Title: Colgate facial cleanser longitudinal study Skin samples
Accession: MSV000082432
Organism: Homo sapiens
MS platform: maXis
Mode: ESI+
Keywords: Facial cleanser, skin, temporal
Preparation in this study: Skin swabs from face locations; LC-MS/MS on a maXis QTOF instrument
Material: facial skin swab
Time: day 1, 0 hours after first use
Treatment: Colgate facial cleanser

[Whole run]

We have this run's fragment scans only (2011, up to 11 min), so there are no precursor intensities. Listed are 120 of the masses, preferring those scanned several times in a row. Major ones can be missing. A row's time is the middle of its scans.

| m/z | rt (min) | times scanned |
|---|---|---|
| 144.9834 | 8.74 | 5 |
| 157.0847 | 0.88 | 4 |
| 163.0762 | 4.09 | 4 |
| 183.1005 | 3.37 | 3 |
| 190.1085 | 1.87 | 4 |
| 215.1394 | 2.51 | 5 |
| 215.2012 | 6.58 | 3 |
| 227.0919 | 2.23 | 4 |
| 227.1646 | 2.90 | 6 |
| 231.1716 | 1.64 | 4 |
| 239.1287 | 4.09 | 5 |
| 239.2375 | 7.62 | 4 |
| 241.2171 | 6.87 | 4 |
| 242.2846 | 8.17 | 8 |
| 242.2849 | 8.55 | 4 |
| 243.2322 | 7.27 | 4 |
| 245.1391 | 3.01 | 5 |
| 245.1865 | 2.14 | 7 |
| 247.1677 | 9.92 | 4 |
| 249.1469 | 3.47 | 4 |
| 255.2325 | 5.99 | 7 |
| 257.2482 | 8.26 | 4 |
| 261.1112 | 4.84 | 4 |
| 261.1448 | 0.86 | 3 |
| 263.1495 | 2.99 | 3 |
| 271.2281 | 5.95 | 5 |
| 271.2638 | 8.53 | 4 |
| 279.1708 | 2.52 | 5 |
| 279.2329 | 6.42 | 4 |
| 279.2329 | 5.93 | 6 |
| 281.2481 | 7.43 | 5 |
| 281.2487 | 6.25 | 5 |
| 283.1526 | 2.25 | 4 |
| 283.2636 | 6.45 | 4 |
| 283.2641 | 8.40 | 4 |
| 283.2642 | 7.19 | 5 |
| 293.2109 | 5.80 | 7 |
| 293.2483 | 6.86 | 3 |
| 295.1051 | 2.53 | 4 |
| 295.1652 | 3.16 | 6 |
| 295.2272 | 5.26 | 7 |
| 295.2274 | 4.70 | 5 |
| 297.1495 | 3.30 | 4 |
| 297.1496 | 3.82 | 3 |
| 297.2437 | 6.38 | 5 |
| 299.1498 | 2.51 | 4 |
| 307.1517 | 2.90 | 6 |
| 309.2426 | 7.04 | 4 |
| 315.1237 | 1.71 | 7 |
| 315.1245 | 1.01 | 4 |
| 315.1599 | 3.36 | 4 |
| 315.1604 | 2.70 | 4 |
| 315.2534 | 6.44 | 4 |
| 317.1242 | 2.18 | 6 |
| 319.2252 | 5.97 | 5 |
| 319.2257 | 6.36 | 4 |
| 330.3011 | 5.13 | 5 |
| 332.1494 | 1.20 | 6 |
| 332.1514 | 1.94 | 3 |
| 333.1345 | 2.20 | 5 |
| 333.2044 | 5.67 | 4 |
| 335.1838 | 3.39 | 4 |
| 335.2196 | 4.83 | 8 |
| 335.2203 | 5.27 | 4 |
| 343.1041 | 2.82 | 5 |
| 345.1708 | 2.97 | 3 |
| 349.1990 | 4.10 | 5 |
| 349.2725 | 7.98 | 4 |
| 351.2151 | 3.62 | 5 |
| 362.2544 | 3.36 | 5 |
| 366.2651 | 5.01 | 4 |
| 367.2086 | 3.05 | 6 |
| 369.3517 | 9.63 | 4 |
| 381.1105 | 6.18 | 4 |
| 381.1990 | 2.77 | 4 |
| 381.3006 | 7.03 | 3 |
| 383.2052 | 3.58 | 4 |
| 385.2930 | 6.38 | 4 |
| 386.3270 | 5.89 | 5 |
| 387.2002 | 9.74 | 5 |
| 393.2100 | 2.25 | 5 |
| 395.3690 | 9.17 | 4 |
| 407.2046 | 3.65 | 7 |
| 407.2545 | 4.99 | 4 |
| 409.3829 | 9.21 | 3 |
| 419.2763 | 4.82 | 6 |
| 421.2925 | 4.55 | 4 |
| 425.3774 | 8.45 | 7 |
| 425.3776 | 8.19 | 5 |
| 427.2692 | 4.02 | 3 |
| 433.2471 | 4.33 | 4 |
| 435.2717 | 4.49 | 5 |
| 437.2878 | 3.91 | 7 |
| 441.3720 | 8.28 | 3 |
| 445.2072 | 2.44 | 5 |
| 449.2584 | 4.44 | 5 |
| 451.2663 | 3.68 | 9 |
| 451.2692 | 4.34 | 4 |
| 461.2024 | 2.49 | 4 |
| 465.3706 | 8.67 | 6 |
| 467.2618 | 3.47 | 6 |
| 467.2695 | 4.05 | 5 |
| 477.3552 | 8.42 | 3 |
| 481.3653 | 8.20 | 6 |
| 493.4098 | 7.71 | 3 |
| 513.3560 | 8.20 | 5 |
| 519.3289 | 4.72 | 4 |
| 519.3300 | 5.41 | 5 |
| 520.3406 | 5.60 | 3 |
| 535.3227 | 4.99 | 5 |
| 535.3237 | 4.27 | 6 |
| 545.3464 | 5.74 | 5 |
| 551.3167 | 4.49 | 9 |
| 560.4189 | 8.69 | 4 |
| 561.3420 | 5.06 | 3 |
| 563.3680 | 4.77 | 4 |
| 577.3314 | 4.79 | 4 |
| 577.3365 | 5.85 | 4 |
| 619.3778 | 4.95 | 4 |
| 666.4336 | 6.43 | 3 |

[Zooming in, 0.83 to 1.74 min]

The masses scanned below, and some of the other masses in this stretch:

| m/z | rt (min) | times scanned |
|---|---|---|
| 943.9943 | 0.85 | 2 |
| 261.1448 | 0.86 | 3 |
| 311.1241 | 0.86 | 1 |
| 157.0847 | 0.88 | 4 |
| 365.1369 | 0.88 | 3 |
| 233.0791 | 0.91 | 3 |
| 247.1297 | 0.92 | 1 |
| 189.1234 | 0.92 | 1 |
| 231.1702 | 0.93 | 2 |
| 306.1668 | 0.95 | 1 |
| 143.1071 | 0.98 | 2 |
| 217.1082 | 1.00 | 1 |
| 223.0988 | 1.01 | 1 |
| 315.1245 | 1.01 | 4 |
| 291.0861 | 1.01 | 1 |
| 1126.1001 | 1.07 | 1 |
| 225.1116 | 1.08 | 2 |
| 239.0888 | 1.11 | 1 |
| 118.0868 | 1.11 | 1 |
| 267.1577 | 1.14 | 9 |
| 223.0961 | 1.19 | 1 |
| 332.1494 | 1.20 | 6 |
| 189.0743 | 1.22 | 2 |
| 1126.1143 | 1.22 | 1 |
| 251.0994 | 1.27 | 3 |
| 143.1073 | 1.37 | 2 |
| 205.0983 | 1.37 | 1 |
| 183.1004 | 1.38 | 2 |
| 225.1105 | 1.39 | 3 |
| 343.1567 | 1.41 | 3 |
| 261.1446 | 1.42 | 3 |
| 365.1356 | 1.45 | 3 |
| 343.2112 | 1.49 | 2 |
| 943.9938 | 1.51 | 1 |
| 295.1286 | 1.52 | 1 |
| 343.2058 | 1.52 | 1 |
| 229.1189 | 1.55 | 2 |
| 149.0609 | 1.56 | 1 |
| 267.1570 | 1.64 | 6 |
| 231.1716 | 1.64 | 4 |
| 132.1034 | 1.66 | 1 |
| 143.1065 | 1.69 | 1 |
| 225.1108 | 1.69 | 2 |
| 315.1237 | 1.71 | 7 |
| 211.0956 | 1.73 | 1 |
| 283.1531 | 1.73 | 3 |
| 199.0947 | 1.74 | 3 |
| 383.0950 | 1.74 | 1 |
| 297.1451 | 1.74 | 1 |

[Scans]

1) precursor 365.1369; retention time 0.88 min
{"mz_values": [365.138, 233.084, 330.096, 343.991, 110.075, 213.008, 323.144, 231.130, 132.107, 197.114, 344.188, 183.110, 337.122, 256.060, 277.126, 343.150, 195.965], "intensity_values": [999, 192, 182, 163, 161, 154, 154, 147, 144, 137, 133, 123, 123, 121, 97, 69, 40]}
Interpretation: Ion formula probably C20H22NaO5+. Another ion of the same compound would help confirm this. Some main peaks are unassigned, so the spectrum may be mixed.

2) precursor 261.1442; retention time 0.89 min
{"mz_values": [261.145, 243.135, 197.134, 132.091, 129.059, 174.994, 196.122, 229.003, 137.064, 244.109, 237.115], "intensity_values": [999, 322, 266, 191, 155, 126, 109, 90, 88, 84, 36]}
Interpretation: [M+H]+ of C11H20N2O5; a weak lead is gamma-Glutamylleucine, CC(C)CC(NC(=O)CCC(N)C(=O)O)C(=O)O or something close to it.

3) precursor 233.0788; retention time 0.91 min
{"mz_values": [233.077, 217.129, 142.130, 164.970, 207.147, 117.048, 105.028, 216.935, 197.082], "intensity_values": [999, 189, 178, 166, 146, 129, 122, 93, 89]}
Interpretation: Ion formula probably C11H14NaO4+. This scan alone may not settle the call.

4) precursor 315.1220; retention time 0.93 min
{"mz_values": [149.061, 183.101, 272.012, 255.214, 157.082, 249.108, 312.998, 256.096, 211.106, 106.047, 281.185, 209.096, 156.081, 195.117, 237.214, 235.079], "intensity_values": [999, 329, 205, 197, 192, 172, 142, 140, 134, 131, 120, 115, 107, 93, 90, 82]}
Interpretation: Ion formula probably C18H19O5+. This scan alone may not settle the call.

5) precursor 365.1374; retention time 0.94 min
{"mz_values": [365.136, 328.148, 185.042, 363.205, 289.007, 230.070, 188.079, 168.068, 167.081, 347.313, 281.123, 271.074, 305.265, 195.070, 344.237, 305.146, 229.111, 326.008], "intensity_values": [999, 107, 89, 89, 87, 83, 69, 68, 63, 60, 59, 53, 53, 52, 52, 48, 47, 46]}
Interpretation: Ion formula probably C20H22NaO5+. Another ion of the same compound would help confirm this.

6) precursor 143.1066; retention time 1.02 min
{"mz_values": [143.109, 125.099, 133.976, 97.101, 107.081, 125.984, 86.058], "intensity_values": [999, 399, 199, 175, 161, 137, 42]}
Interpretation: Mass differences fit CH2O2 to 97.101. Low-mass fragments fit 97.101 C7H13+. No formula scored well. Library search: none.

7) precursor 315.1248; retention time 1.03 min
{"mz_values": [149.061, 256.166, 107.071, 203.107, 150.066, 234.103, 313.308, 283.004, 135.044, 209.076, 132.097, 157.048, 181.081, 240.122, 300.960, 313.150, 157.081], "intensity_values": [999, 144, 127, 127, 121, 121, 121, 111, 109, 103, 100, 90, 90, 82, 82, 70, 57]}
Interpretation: [M+H]+ of C18H18O5, probably Diethylene glycol dibenzoate, O=C(OCCOCCOC(=O)c1ccccc1)c1ccccc1. This scan alone may not settle the call. (p = 0.74).
Peak formulas, by exact mass:
- 107.071 = C4H11O3+
- 135.044 = C8H7O2+ (*COC(=O)c1ccccc1)
- 149.061 = C9H9O2+ (*CCOC(=O)c1ccccc1)
- 203.107 = C13H15O2+ (C5H4O3 lost)
Ranked candidates for C18H18O5 [M+H]+:
- Diethylene glycol dibenzoate, O=C(OCCOCCOC(=O)c1ccccc1)c1ccccc1, p=0.74
- other, p=0.26

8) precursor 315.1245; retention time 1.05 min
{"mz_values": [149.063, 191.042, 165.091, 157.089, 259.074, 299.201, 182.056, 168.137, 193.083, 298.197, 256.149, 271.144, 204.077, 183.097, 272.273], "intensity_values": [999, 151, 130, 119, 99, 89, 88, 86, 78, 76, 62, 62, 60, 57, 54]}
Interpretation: Ion formula probably C18H19O5+. This scan alone may not settle the call. Some main peaks are unassigned, so the spectrum may be mixed.

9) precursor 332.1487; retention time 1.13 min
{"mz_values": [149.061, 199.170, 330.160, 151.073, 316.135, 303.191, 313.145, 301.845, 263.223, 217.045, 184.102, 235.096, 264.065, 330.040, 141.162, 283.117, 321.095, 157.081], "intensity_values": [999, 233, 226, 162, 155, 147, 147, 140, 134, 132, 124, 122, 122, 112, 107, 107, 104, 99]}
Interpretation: Ion formula probably C18H22NO5+. Some main peaks are unassigned, so the spectrum may be mixed.

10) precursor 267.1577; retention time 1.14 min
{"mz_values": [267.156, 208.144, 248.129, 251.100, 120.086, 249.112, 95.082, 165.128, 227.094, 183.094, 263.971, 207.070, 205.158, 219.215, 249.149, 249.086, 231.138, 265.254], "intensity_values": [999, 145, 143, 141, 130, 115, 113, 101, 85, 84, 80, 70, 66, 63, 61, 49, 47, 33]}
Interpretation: Ion formula probably C15H23O4+. This scan alone may not settle the call.

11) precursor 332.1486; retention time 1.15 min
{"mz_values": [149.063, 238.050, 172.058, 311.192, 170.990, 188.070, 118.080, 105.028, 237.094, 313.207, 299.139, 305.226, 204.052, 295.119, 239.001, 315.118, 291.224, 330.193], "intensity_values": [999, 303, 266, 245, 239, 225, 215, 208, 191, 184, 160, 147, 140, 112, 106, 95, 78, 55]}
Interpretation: Ion formula probably C18H22NO5+. This scan alone may not settle the call. Some main peaks are unassigned, so the spectrum may be mixed.

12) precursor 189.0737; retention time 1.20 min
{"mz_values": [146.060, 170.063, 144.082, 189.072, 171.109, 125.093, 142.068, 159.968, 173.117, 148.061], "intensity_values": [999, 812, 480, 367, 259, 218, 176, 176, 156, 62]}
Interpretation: Ion formula probably C11H10NO2+. What was isolated is the M+1 isotope of that ion.

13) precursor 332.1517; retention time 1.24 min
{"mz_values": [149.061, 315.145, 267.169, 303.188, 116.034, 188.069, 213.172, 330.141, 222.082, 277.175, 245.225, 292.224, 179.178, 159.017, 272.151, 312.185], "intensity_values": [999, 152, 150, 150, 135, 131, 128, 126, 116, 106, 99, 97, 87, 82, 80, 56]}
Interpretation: Ion formula C18H22NO5+; adduct and structure open. This scan alone may not settle the call.

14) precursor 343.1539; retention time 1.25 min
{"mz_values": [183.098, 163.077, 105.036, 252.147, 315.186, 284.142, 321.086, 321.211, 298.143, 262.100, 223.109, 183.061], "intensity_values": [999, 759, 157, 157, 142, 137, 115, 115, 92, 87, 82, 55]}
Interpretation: Ion formula probably C20H23O5+. This scan alone may not settle the call. Some main peaks are unassigned, so the spectrum may be mixed.

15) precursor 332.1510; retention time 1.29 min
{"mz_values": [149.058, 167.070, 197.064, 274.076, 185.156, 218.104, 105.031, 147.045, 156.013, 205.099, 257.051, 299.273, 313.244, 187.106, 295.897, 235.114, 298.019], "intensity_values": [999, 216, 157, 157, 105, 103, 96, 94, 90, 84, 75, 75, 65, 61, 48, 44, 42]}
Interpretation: Ion formula C18H22NO5+; adduct and structure open. This scan alone may not settle the call. Some main peaks are unassigned, so the spectrum may be mixed.

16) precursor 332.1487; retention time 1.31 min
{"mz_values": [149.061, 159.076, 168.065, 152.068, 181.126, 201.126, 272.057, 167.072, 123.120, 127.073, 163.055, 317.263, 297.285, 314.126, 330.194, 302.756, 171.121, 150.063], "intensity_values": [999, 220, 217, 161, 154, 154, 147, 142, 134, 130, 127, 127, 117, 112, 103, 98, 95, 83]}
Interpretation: Ion formula probably C18H22NO5+. (p = 0.81).
Peak formulas, by exact mass:
- 149.061 = C9H9O2+ (C9H13NO3 lost)
- 163.055 = C13H7+
- 168.065 = C8H10NO3+ (C10H12O2 lost)
- 201.126 = C14H17O+ (C4H5NO4 lost)

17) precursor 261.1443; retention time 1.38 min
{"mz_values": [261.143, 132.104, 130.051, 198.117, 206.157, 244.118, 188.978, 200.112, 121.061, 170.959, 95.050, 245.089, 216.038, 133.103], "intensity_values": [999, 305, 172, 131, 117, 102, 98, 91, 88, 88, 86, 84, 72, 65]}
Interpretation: Ion formula probably C11H21N2O5+.

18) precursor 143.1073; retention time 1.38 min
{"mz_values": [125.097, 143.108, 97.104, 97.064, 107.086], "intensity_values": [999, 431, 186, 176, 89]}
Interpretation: Ion formula probably C8H15O2+. This scan alone may not settle the call.

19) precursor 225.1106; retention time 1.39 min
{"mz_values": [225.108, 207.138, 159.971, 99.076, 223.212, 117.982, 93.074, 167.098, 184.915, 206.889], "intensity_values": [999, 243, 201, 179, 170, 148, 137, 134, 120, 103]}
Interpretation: Ion formula probably C10H18NaO4+. This scan alone may not settle the call. Some main peaks are unassigned, so the spectrum may be mixed.

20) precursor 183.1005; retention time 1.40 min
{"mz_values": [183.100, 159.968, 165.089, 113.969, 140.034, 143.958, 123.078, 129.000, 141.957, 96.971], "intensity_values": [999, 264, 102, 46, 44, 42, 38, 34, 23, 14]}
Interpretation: Ion formula probably C10H15O3+. This scan alone may not settle the call.

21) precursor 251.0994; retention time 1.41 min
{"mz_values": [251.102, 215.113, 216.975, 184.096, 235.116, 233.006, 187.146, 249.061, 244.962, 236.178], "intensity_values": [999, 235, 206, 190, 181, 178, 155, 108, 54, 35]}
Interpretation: Ion formula probably C10H16N2NaO4+. This scan alone may not settle the call.

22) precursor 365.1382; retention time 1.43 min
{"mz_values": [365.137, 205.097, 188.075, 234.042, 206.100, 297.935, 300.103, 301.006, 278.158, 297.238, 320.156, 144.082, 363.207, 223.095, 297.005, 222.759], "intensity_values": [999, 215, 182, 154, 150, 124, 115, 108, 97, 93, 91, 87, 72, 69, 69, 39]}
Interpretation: Ion formula probably C20H22NaO5+. Another ion of the same compound would help confirm this.

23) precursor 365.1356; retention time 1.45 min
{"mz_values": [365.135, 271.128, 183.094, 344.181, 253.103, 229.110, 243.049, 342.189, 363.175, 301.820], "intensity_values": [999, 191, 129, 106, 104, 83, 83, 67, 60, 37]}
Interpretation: Ion formula probably C20H22NaO5+. Another ion of the same compound would help confirm this.

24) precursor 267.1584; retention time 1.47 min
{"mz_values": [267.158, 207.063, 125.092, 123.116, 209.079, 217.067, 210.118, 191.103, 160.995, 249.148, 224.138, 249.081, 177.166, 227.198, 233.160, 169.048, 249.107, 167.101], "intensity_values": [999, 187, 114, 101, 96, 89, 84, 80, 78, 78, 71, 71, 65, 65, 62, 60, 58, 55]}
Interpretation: Likely formula C15H22O4 ([M+H]+, ion C15H23O4+).

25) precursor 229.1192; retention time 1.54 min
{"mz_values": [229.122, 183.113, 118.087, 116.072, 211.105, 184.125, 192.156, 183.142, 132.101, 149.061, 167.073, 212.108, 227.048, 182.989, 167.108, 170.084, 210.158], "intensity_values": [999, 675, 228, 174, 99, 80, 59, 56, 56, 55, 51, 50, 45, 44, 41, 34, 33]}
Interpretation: Mass differences fit CH2O2 to 183.113. Formula candidates: C10H17N2O4+ 0.67. Top candidate: [M+H]+ of C10H16N2O4. Assuming C10H17N2O4+: peaks explained: 183.113 C9H15N2O2+, 149.061 C9H9O2+, 132.101 C6H14NO2+, 118.087 C5H12NO2+. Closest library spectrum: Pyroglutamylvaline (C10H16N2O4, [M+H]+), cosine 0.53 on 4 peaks; too weak to name it.

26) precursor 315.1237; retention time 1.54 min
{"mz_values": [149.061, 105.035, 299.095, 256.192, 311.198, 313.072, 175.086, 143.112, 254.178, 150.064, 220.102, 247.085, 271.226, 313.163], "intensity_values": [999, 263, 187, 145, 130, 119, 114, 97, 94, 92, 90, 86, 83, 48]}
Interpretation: Ion formula probably C18H19O5+. This scan alone may not settle the call. Some main peaks are unassigned, so the spectrum may be mixed.

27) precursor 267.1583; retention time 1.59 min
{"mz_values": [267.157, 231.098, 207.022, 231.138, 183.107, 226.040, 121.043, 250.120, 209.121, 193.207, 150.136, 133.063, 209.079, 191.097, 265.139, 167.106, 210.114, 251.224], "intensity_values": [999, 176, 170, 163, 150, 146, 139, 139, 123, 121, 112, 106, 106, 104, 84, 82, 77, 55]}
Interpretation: Ion formula probably C15H23O4+. This scan alone may not settle the call.

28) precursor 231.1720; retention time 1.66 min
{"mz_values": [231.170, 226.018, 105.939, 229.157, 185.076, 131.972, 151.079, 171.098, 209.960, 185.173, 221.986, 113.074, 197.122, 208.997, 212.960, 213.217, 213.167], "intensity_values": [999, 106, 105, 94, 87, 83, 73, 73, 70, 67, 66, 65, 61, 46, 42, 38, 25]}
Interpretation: Ion formula probably C11H23N2O3+. This scan alone may not settle the call.

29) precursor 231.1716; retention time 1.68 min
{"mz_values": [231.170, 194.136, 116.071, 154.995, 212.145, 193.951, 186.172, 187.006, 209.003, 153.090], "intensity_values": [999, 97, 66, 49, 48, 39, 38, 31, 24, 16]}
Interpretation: Ion formula probably C11H23N2O3+. This scan alone may not settle the call.

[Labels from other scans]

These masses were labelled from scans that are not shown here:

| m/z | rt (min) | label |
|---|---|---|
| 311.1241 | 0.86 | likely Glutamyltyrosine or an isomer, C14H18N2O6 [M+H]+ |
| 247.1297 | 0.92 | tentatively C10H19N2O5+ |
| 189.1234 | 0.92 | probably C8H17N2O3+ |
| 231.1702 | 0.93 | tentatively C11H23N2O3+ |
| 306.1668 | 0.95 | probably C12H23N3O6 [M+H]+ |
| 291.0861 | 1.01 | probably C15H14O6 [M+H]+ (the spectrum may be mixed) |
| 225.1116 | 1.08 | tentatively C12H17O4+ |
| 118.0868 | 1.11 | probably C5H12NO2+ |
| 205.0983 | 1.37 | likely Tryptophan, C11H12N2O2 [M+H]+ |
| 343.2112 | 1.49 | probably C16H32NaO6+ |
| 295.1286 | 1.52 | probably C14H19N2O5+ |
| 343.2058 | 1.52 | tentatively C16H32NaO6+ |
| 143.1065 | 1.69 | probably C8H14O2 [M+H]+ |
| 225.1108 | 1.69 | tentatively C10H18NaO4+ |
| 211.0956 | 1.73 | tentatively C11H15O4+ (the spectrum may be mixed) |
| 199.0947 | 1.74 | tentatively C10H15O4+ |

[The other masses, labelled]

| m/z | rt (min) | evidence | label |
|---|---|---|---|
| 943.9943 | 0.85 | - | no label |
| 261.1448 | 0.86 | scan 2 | tentatively gamma-Glutamylleucine or an isomer, C11H20N2O5 [M+H]+ |
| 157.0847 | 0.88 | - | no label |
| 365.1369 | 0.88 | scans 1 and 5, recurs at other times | tentatively C20H22NaO5+ (the spectrum may be mixed) (perhaps background, or a peak's tail) |
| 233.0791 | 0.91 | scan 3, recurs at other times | tentatively C11H14NaO4+ (perhaps background, or a peak's tail) |
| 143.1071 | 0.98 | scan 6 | no label |
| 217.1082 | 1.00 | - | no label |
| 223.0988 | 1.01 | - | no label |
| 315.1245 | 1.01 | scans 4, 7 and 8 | likely Diethylene glycol dibenzoate, C18H18O5 [M+H]+, usually a lab contaminant |
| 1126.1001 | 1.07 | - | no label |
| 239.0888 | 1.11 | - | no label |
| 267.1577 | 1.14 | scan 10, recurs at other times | tentatively C15H23O4+ (perhaps background, or a peak's tail) |
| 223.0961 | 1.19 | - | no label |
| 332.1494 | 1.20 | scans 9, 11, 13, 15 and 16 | tentatively C18H22NO5+ (the spectrum may be mixed) |
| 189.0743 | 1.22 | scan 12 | perhaps an isotope peak of C11H10NO2+ |
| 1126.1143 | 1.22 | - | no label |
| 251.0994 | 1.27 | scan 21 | tentatively C10H16N2NaO4+ |
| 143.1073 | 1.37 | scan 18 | tentatively C8H15O2+ |
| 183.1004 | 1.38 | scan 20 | tentatively C10H15O3+ |
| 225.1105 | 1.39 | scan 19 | tentatively C10H18NaO4+ (the spectrum may be mixed) |
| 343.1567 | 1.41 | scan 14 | tentatively C20H23O5+ (the spectrum may be mixed) |
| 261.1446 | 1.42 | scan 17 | tentatively C11H21N2O5+ |
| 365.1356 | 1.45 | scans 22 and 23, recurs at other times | tentatively C20H22NaO5+ (perhaps background, or a peak's tail) |
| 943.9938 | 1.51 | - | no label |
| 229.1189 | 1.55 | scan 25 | no label |
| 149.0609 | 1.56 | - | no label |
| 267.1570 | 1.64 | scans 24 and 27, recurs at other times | probably C15H22O4 [M+H]+ (perhaps background, or a peak's tail) |
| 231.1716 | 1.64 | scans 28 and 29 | tentatively C11H23N2O3+ |
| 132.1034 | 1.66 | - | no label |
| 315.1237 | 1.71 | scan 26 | tentatively C18H19O5+ (the spectrum may be mixed) |
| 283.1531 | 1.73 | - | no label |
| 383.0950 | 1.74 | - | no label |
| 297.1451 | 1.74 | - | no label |